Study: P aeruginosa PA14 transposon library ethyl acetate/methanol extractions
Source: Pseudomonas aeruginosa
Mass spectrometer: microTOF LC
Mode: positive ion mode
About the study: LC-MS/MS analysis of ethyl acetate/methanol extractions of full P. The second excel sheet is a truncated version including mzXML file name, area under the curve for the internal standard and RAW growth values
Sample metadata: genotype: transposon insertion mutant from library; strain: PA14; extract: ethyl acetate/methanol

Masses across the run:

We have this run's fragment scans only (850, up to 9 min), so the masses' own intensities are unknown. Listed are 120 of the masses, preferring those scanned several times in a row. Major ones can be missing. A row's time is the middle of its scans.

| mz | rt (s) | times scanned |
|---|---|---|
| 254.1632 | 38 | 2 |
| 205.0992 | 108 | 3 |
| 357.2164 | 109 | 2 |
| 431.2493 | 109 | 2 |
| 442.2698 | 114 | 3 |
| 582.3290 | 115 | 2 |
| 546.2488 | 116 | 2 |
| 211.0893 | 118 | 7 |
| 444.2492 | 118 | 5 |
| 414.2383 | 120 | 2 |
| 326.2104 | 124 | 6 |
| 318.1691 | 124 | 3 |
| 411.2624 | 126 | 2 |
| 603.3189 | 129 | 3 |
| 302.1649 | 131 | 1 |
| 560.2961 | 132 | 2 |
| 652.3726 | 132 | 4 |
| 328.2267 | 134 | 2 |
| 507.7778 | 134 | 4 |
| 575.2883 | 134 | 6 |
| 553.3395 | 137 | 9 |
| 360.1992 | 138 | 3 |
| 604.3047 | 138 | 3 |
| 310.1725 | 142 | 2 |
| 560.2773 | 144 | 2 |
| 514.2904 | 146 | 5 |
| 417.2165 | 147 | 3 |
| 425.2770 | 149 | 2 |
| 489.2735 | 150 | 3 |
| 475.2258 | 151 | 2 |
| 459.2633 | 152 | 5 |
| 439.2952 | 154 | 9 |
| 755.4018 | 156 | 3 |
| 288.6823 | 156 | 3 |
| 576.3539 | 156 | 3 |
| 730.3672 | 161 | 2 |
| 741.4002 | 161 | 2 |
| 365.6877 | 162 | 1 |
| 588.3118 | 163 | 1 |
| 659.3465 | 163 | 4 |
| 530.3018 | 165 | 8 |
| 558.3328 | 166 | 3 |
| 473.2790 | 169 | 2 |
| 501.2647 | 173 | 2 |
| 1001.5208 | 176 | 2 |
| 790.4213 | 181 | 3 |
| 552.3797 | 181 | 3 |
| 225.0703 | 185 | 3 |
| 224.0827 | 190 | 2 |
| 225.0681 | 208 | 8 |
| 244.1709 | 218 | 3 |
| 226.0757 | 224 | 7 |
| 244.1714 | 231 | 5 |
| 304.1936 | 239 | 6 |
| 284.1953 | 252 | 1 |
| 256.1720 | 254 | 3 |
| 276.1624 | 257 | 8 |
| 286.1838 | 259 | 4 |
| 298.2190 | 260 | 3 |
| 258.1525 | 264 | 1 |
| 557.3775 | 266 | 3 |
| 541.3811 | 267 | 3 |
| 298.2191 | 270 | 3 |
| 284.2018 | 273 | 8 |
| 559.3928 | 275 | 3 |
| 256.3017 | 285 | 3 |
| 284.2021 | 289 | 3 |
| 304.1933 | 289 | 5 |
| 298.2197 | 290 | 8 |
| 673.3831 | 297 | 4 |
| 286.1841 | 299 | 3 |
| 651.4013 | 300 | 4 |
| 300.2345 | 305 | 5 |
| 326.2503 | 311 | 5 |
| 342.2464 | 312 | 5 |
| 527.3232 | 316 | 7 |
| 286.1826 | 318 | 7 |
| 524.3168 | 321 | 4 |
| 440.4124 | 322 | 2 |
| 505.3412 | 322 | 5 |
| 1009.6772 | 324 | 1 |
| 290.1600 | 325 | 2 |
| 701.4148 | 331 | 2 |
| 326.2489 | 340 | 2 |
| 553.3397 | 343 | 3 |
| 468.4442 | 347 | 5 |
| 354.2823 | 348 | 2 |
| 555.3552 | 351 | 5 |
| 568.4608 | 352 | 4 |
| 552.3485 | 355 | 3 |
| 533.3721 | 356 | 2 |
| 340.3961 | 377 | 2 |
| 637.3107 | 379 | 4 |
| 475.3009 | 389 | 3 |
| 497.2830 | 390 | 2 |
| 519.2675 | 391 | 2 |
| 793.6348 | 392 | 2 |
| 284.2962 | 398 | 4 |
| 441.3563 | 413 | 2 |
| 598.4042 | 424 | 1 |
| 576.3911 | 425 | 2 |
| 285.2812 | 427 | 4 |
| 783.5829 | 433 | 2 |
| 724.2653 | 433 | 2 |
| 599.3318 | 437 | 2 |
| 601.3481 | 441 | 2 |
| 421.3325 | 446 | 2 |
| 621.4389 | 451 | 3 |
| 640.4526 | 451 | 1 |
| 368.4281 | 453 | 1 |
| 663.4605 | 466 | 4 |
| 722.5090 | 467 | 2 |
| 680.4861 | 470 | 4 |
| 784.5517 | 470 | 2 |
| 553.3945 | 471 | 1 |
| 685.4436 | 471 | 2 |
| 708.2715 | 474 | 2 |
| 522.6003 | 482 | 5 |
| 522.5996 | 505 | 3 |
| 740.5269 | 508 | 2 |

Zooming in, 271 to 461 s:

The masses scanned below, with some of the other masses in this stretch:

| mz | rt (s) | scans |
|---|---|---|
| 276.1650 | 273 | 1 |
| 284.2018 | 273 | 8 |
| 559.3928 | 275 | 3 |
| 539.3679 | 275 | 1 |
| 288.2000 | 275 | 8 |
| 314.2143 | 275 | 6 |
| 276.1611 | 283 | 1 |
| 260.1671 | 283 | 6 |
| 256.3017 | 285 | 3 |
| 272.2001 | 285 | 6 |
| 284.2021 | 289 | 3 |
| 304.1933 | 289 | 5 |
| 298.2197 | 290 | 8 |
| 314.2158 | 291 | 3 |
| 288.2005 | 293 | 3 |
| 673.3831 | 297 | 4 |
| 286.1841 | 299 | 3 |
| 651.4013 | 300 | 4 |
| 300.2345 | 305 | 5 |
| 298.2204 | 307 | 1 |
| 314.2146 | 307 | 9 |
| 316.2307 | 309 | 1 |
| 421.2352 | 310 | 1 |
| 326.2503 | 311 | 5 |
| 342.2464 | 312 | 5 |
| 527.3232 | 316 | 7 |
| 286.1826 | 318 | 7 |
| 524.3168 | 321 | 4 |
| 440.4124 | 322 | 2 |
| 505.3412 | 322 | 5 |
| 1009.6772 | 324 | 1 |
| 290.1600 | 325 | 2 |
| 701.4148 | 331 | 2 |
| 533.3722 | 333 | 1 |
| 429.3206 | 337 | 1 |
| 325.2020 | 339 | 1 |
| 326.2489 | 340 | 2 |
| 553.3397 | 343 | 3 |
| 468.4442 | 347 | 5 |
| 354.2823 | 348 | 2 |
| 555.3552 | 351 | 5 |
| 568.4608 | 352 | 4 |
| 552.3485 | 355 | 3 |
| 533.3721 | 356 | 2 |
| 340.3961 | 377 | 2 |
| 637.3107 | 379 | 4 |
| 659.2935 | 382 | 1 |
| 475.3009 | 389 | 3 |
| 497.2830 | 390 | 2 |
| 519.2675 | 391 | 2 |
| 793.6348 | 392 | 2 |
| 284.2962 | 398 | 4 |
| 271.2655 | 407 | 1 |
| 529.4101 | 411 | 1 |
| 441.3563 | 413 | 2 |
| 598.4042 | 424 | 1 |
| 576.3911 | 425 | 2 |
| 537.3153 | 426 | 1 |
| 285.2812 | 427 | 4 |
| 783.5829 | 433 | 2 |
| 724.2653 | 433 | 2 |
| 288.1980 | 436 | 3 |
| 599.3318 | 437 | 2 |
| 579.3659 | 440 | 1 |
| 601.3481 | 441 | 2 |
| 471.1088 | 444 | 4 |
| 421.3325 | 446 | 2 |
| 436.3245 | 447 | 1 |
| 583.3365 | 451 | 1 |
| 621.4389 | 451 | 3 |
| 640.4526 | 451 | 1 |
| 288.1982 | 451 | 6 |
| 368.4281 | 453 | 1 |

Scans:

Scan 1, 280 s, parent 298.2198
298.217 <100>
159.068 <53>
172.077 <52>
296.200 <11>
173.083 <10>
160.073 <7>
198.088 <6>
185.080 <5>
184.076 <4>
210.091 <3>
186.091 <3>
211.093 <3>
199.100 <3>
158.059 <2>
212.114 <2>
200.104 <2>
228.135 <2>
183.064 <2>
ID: Tentatively CCCCCCCCC=CCc1cc(=O)c2ccccc2[nH]1 or a related isomer (C20H27NO, [M+H]+).
Fragment ions: 158.059 = C10H8NO+ (C10H20 lost); 172.077 = C11H10NO+ (C9H18 lost); 184.076 = C12H10NO+ (C8H18 lost); 186.091 = C12H12NO+ (C8H16 lost); 298.217 = C20H28NO+ (precursor)

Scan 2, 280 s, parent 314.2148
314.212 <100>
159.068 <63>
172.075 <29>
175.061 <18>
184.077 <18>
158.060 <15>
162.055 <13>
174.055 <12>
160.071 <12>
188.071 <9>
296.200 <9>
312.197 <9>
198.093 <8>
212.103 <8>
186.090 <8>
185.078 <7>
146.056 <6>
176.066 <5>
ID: Likely formula C20H27NO2 ([M+H]+, ion C20H28NO2+).
Fragment ions: 158.060 = C10H8NO+ (C10H20O lost); 162.055 = C9H8NO2+ (C11H20 lost); 172.075 = C11H10NO+ (C9H18O lost); 174.055 = C10H8NO2+ (C10H20 lost); 184.077 = C12H10NO+ (C8H18O lost); 186.090 = C12H12NO+ (C8H16O lost); 188.071 = C11H10NO2+ (C9H18 lost); 198.093 = C13H12NO+ (C7H16O lost); 296.200 = C20H26NO+ (H2O lost); 314.212 = C20H28NO2+ (precursor)

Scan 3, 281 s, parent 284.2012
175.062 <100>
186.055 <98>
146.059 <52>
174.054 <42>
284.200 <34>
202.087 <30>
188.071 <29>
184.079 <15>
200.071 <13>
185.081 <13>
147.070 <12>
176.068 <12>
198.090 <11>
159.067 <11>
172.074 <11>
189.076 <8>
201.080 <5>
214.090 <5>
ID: Likely calcium adduct ion: CaC13H30N3O+.

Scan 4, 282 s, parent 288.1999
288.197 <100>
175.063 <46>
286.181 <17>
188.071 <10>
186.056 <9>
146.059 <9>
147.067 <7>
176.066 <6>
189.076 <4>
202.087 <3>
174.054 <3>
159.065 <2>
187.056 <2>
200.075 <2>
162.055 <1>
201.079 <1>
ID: Likely magnesium adduct ion: MgC14H29N2ONa+.

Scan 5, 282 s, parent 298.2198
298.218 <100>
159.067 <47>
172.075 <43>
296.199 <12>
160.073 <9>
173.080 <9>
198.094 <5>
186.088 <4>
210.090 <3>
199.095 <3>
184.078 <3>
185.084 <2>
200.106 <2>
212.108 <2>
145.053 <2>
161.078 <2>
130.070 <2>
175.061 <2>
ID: Tentatively CCCCCCCCC=CCc1cc(=O)c2ccccc2[nH]1 or a related isomer (C20H27NO, [M+H]+).
Fragment ions: 172.075 = C11H10NO+ (C9H18 lost); 184.078 = C12H10NO+ (C8H18 lost); 200.106 = C13H14NO+ (C7H14 lost); 212.108 = C14H14NO+ (C6H14 lost); 298.218 = C20H28NO+ (precursor)

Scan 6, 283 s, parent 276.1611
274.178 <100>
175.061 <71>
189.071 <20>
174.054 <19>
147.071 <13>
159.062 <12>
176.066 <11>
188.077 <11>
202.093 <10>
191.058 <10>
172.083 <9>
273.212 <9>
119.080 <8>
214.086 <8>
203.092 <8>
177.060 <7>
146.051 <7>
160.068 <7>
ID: Best ion formula, uncertain: C16H22NO3+. This scan alone may not settle the call. Much of the strong signal is not assigned to this ion.

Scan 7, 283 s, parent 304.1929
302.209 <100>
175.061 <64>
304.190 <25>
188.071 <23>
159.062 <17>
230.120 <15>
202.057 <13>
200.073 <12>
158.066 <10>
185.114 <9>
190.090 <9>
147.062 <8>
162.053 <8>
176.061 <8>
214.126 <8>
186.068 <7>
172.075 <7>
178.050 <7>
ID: Best ion formula, uncertain: C18H26NO3+. This scan alone may not settle the call.

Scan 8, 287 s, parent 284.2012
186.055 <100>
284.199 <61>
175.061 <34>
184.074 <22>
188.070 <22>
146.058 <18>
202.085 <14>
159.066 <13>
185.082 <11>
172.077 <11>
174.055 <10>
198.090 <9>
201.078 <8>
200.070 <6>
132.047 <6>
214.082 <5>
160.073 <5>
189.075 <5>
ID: Likely calcium adduct ion: CaC13H30N3O+.

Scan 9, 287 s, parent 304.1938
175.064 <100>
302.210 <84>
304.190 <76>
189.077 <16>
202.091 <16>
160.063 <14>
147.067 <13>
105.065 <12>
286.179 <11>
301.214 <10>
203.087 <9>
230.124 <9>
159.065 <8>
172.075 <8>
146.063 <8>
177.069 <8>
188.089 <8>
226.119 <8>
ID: Best ion formula, uncertain: C18H26NO3+. This scan alone may not settle the call.
Fragment ions: 172.075 = C11H10NO+ (C7H16O2 lost); 286.179 = C18H24NO2+ (H2O lost); 304.190 = C18H26NO3+ (precursor)

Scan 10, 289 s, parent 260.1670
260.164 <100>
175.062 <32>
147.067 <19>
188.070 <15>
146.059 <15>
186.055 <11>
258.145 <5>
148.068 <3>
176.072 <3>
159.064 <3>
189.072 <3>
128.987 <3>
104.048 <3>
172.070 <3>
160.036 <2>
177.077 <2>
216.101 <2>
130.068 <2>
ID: [M+H]+ of C16H21NO2; best candidate, uncertain: 2-heptyl-3-hydroxy-4(1H)-Quinolone, CCCCCCCc1nc2ccccc2c(O)c1O.
Fragment ions: 104.048 = C7H6N+ (C9H16O2 lost); 146.059 = C9H8NO+ (C7H14O lost); 176.072 = C10H10NO2+ (C6H12 lost); 188.070 = C11H10NO2+ (C5H12 lost); 216.101 = C13H14NO2+ (C3H8 lost); 260.164 = C16H22NO2+ (precursor)
Ranked candidates for C16H21NO2 [M+H]+: 2-heptyl-3-hydroxy-4(1H)-Quinolone, CCCCCCCc1nc2ccccc2c(O)c1O (52%); not listed (48%)

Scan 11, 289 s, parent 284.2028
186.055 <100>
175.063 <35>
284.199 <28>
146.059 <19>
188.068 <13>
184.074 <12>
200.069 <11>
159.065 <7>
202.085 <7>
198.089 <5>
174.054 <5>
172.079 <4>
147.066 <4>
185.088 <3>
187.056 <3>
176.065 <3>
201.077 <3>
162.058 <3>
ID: Likely calcium adduct ion: CaC13H30N3O+.

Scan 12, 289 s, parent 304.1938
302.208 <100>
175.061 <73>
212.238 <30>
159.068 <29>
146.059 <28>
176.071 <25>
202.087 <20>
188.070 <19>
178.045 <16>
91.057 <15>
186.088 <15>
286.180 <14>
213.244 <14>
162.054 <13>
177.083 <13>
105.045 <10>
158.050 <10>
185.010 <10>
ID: Best ion formula, uncertain: C18H26NO3+. This scan alone may not settle the call.
Fragment ions: 146.059 = C9H8NO+ (C9H18O2 lost); 162.054 = C9H8NO2+ (C9H18O lost); 176.071 = C10H10NO2+ (C8H16O lost); 188.070 = C11H10NO2+ (C7H16O lost); 202.087 = C12H12NO2+ (C6H14O lost); 286.180 = C18H24NO2+ (H2O lost)

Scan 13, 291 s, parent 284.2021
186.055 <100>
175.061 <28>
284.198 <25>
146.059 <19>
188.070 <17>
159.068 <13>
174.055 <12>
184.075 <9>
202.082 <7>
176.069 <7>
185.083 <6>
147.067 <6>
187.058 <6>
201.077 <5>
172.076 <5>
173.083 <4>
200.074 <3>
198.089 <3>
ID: Likely calcium adduct ion: CaC13H30N3O+.

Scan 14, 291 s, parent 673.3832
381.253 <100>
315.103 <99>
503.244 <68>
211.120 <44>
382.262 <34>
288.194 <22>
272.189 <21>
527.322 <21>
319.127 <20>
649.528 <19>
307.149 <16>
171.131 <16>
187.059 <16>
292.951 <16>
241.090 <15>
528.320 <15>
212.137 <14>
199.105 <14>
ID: Best ion formula, uncertain: C32H58NaO13+. This scan alone may not settle the call.
Fragment ions: 211.120 = C8H19O6+; 241.090 = C8H17O8+
Ranked candidates for C32H58O13 [M+Na]+: Rha-Rha-C10-C10, CCCCCCCC(CC(=O)O)OC(=O)CC(CCCCCCC)OC1OC(C)C(O)C(O)C1OC1OC(C)C(O)C(O)C1O (24%); CCCCCCCC(CC(=O)O)OC(=O)CC(CCCCCCC)OC1OC(C)C(O)C(OC2OC(C)C(O)C(O)C2O)C1O (6%); CCCCCC(C)C(CC(=O)O)OC(=O)CC(OC1OC(C)C(O)C(O)C1OC1OC(C)C(O)C(O)C1O)C(C)CCCCC (5%); not listed (65%)

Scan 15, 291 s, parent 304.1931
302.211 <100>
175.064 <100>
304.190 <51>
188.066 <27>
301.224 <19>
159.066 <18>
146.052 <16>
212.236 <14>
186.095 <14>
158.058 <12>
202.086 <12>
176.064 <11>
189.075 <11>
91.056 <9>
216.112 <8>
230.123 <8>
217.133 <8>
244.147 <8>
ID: Best ion formula, uncertain: C18H26NO3+. This scan alone may not settle the call. Much of the strong signal is not assigned to this ion.

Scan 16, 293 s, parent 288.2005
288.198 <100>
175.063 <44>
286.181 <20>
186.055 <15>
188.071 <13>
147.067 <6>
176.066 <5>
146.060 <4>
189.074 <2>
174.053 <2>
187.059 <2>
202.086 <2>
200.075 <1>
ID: Likely calcium adduct ion: CaC17H30N+.

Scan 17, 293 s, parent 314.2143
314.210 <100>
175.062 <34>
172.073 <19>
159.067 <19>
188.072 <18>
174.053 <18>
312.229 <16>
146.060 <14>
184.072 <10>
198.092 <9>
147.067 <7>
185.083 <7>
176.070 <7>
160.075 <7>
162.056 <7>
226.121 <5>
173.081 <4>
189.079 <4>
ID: Best ion formula, uncertain: C20H28NO2+.
Fragment ions: 146.060 = C9H8NO+ (C11H20O lost); 160.075 = C10H10NO+ (C10H18O lost); 162.056 = C9H8NO2+ (C11H20 lost); 174.053 = C10H8NO2+ (C10H20 lost); 176.070 = C10H10NO2+ (C10H18 lost); 188.072 = C11H10NO2+ (C9H18 lost); 198.092 = C13H12NO+ (C7H16O lost); 226.121 = C15H16NO+ (C5H12O lost); 314.210 = C20H28NO2+ (precursor)
Ranked candidates for C20H27NO2 [M+H]+: 1-hydroxy-2-[(Z)-undec-4-enyl]quinolin-4-one, CCCCCCC=CCCCc1cc(=O)c2ccccc2n1O (7%); 1-methoxy-3-methyl-2-[(E)-non-2-enyl]quinolin-4-one, CCCCCCC=CCc1c(C)c(=O)c2ccccc2n1OC (5%); not listed (88%)

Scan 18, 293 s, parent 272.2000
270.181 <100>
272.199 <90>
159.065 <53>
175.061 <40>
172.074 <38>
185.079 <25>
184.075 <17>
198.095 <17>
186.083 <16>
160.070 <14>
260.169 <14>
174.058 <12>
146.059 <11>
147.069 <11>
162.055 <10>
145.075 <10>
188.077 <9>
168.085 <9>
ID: Best ion formula, uncertain: C18H26NO+. This scan alone may not settle the call. Much of the strong signal is not assigned to this ion.

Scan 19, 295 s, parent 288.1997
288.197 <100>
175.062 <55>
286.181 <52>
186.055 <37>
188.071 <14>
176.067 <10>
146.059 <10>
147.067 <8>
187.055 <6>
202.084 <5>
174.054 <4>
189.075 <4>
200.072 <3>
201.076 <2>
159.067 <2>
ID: Likely calcium adduct ion: CaC17H30N+.

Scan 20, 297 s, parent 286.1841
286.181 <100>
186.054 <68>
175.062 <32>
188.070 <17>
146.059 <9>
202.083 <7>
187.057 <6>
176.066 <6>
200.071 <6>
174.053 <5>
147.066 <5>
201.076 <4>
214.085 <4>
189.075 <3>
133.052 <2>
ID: Likely calcium adduct ion: CaC15H29NNa+.

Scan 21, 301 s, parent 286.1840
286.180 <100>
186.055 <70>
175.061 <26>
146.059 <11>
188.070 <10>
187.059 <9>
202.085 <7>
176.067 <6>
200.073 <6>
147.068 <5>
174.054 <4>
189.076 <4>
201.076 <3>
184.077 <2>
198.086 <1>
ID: Likely calcium adduct ion: CaC15H29NNa+.

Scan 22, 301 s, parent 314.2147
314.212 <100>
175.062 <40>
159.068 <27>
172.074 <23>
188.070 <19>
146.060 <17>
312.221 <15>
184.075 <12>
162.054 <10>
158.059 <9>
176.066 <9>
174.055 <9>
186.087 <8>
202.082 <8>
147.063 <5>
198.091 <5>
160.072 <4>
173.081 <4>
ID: Best ion formula, uncertain: C20H28NO2+.
Fragment ions: 146.060 = C9H8NO+ (C11H20O lost); 158.059 = C10H8NO+ (C10H20O lost); 162.054 = C9H8NO2+ (C11H20 lost); 172.074 = C11H10NO+ (C9H18O lost); 174.055 = C10H8NO2+ (C10H20 lost); 184.075 = C12H10NO+ (C8H18O lost); 188.070 = C11H10NO2+ (C9H18 lost); 198.091 = C13H12NO+ (C7H16O lost); 314.212 = C20H28NO2+ (precursor)
Ranked candidates for C20H27NO2 [M+H]+: 1-hydroxy-2-[(Z)-undec-4-enyl]quinolin-4-one, CCCCCCC=CCCCc1cc(=O)c2ccccc2n1O (7%); 1-methoxy-3-methyl-2-[(E)-non-2-enyl]quinolin-4-one, CCCCCCC=CCc1c(C)c(=O)c2ccccc2n1OC (5%); not listed (88%)

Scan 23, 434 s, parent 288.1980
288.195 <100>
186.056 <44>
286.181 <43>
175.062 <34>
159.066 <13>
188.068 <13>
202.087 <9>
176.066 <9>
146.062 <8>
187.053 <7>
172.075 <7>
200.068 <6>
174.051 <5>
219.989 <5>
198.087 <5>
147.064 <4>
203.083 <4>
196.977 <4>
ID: The ion is C18H26NO2+.

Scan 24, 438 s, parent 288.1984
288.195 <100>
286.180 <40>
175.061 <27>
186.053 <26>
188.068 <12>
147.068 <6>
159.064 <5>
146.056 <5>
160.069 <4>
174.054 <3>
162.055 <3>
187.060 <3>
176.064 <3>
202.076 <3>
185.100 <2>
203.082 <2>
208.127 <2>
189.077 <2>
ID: Likely calcium adduct ion: CaC17H30N+.

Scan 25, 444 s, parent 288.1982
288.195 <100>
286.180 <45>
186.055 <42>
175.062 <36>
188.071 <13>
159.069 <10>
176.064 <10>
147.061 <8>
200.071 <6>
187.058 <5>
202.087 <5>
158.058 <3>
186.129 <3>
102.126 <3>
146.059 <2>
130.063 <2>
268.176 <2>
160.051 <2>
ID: The ion is C18H26NO2+.

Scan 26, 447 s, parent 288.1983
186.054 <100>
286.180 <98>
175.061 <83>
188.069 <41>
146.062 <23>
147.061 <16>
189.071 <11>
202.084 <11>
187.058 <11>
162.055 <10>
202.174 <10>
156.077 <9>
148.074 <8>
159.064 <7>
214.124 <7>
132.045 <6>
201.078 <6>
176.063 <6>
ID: The ion is C18H26NO2+.

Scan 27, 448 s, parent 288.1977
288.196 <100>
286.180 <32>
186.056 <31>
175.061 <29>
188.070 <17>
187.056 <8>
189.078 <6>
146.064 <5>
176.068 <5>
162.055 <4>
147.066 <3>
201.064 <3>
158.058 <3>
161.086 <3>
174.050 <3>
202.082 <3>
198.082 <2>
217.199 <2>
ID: The ion is C18H26NO2+.

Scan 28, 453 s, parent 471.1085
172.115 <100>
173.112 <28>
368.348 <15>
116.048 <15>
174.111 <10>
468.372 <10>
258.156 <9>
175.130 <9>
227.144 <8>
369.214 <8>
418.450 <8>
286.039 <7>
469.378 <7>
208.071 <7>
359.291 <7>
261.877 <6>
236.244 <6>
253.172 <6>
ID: The ion is C26H16N4NaO4+. This ion alone may not settle the call.

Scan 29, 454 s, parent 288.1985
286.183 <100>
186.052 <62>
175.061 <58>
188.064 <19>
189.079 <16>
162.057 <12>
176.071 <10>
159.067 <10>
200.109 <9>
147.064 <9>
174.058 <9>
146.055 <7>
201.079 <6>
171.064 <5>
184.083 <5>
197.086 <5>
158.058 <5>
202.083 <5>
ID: Likely calcium adduct ion: CaC17H30N+.

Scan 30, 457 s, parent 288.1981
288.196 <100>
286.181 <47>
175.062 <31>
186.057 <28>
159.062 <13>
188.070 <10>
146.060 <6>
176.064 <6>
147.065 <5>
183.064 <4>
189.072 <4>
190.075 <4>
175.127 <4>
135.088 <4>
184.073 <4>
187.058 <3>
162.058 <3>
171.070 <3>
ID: Likely calcium adduct ion: CaC17H30N+.

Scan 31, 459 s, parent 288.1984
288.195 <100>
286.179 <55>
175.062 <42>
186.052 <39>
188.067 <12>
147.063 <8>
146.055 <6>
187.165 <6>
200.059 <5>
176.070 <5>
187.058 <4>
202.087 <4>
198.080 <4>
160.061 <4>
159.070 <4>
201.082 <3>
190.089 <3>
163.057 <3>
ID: Likely calcium adduct ion: CaC17H30N+.

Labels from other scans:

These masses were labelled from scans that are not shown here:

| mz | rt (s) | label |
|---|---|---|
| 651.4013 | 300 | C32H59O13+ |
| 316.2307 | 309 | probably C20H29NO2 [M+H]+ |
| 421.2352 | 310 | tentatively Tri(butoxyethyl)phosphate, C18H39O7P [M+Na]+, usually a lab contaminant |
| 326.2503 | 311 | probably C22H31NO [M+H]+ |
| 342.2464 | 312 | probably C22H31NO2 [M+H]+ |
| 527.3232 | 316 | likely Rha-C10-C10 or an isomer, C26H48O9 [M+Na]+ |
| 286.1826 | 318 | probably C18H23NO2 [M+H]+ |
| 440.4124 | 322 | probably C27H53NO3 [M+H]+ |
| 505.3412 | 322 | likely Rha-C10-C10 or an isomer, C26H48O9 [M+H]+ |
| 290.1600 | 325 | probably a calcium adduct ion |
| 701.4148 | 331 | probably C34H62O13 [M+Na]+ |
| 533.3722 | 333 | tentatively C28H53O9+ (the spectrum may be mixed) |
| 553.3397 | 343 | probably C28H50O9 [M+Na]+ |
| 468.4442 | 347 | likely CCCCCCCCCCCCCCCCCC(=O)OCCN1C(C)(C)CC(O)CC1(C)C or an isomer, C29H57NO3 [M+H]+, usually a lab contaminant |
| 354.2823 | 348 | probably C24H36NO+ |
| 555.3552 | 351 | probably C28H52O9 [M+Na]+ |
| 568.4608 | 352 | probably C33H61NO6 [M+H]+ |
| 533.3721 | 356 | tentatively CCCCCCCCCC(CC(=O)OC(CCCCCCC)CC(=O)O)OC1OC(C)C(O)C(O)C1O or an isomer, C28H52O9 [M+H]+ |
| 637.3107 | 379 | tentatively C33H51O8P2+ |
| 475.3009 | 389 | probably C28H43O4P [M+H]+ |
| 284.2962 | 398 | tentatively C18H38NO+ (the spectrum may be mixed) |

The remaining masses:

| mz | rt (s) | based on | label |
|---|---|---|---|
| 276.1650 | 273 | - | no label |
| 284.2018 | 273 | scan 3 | probably a calcium adduct ion |
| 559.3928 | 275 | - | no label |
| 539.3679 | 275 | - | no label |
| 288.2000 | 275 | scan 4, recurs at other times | probably a magnesium adduct ion (perhaps background, or a peak's tail) |
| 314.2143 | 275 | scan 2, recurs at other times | probably C20H27NO2 [M+H]+ (perhaps background, or a peak's tail) |
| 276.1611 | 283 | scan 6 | tentatively C16H22NO3+ (the spectrum may be mixed) |
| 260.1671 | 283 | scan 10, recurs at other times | tentatively 2-heptyl-3-hydroxy-4(1H)-Quinolone, C16H21NO2 [M+H]+ (perhaps background, or a peak's tail) |
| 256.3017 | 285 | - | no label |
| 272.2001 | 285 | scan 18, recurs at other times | tentatively C18H26NO+ (the spectrum may be mixed) (perhaps background, or a peak's tail) |
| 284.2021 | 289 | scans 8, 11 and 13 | probably a calcium adduct ion |
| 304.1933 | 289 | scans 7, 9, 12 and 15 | tentatively C18H26NO3+ |
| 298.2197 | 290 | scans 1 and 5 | tentatively CCCCCCCCC=CCc1cc(=O)c2ccccc2[nH]1 or an isomer, C20H27NO [M+H]+ |
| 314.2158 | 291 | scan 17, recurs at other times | tentatively C20H28NO2+ (perhaps background, or a peak's tail) |
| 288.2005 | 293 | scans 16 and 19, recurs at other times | probably a calcium adduct ion (perhaps background, or a peak's tail) |
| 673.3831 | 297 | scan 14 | tentatively C32H58NaO13+ |
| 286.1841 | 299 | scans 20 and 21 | probably a calcium adduct ion |
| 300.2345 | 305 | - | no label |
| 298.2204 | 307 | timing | probably [M+H-H2O]+ of the molecule that gives 316.2307 (C20H29NO2) |
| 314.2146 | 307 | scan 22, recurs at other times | tentatively C20H28NO2+ (perhaps background, or a peak's tail) |
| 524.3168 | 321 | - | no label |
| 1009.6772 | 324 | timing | probably [2M+H]+ of the molecule that gives 505.3412 (likely Rha-C10-C10 or an isomer) |
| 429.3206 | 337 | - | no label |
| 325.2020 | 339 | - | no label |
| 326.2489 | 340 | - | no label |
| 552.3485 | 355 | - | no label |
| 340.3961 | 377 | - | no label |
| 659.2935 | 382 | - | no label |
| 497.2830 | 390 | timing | probably [M+Na]+ of the molecule that gives 475.3009 (C28H43O4P) |
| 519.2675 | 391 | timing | probably [M+2Na-H]+ of the molecule that gives 475.3009 (C28H43O4P) |
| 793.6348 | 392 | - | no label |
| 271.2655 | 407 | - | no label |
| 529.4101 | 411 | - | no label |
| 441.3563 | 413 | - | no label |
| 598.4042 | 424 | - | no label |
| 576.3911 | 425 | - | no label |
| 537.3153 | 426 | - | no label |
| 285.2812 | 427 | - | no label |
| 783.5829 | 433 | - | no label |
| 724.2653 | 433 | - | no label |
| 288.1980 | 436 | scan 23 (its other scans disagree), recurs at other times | probably C18H26NO2+ (perhaps background, or a peak's tail) |
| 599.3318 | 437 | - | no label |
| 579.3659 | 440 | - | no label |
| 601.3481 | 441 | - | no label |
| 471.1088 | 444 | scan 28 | probably C26H16N4NaO4+ |
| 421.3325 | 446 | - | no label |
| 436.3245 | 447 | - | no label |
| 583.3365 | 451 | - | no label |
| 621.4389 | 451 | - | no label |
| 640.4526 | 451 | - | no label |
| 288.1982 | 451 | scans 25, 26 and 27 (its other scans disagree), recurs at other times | probably C18H26NO2+ (perhaps background, or a peak's tail) |
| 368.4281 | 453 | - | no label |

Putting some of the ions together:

- At 309 s, 2 masses probably come from one molecule, C20H29NO2: 316.2307 [M+H]+ and 298.2204 [M+H-H2O]+.
- At 322 s, 2 masses probably come from one molecule, likely Rha-C10-C10 or an isomer (C26H48O9): 505.3412 [M+H]+ and 1009.6772 [2M+H]+.
- At 389 s, 3 masses probably come from one molecule, C28H43O4P: 475.3009 [M+H]+, 497.2830 [M+Na]+ and 519.2675 [M+2Na-H]+.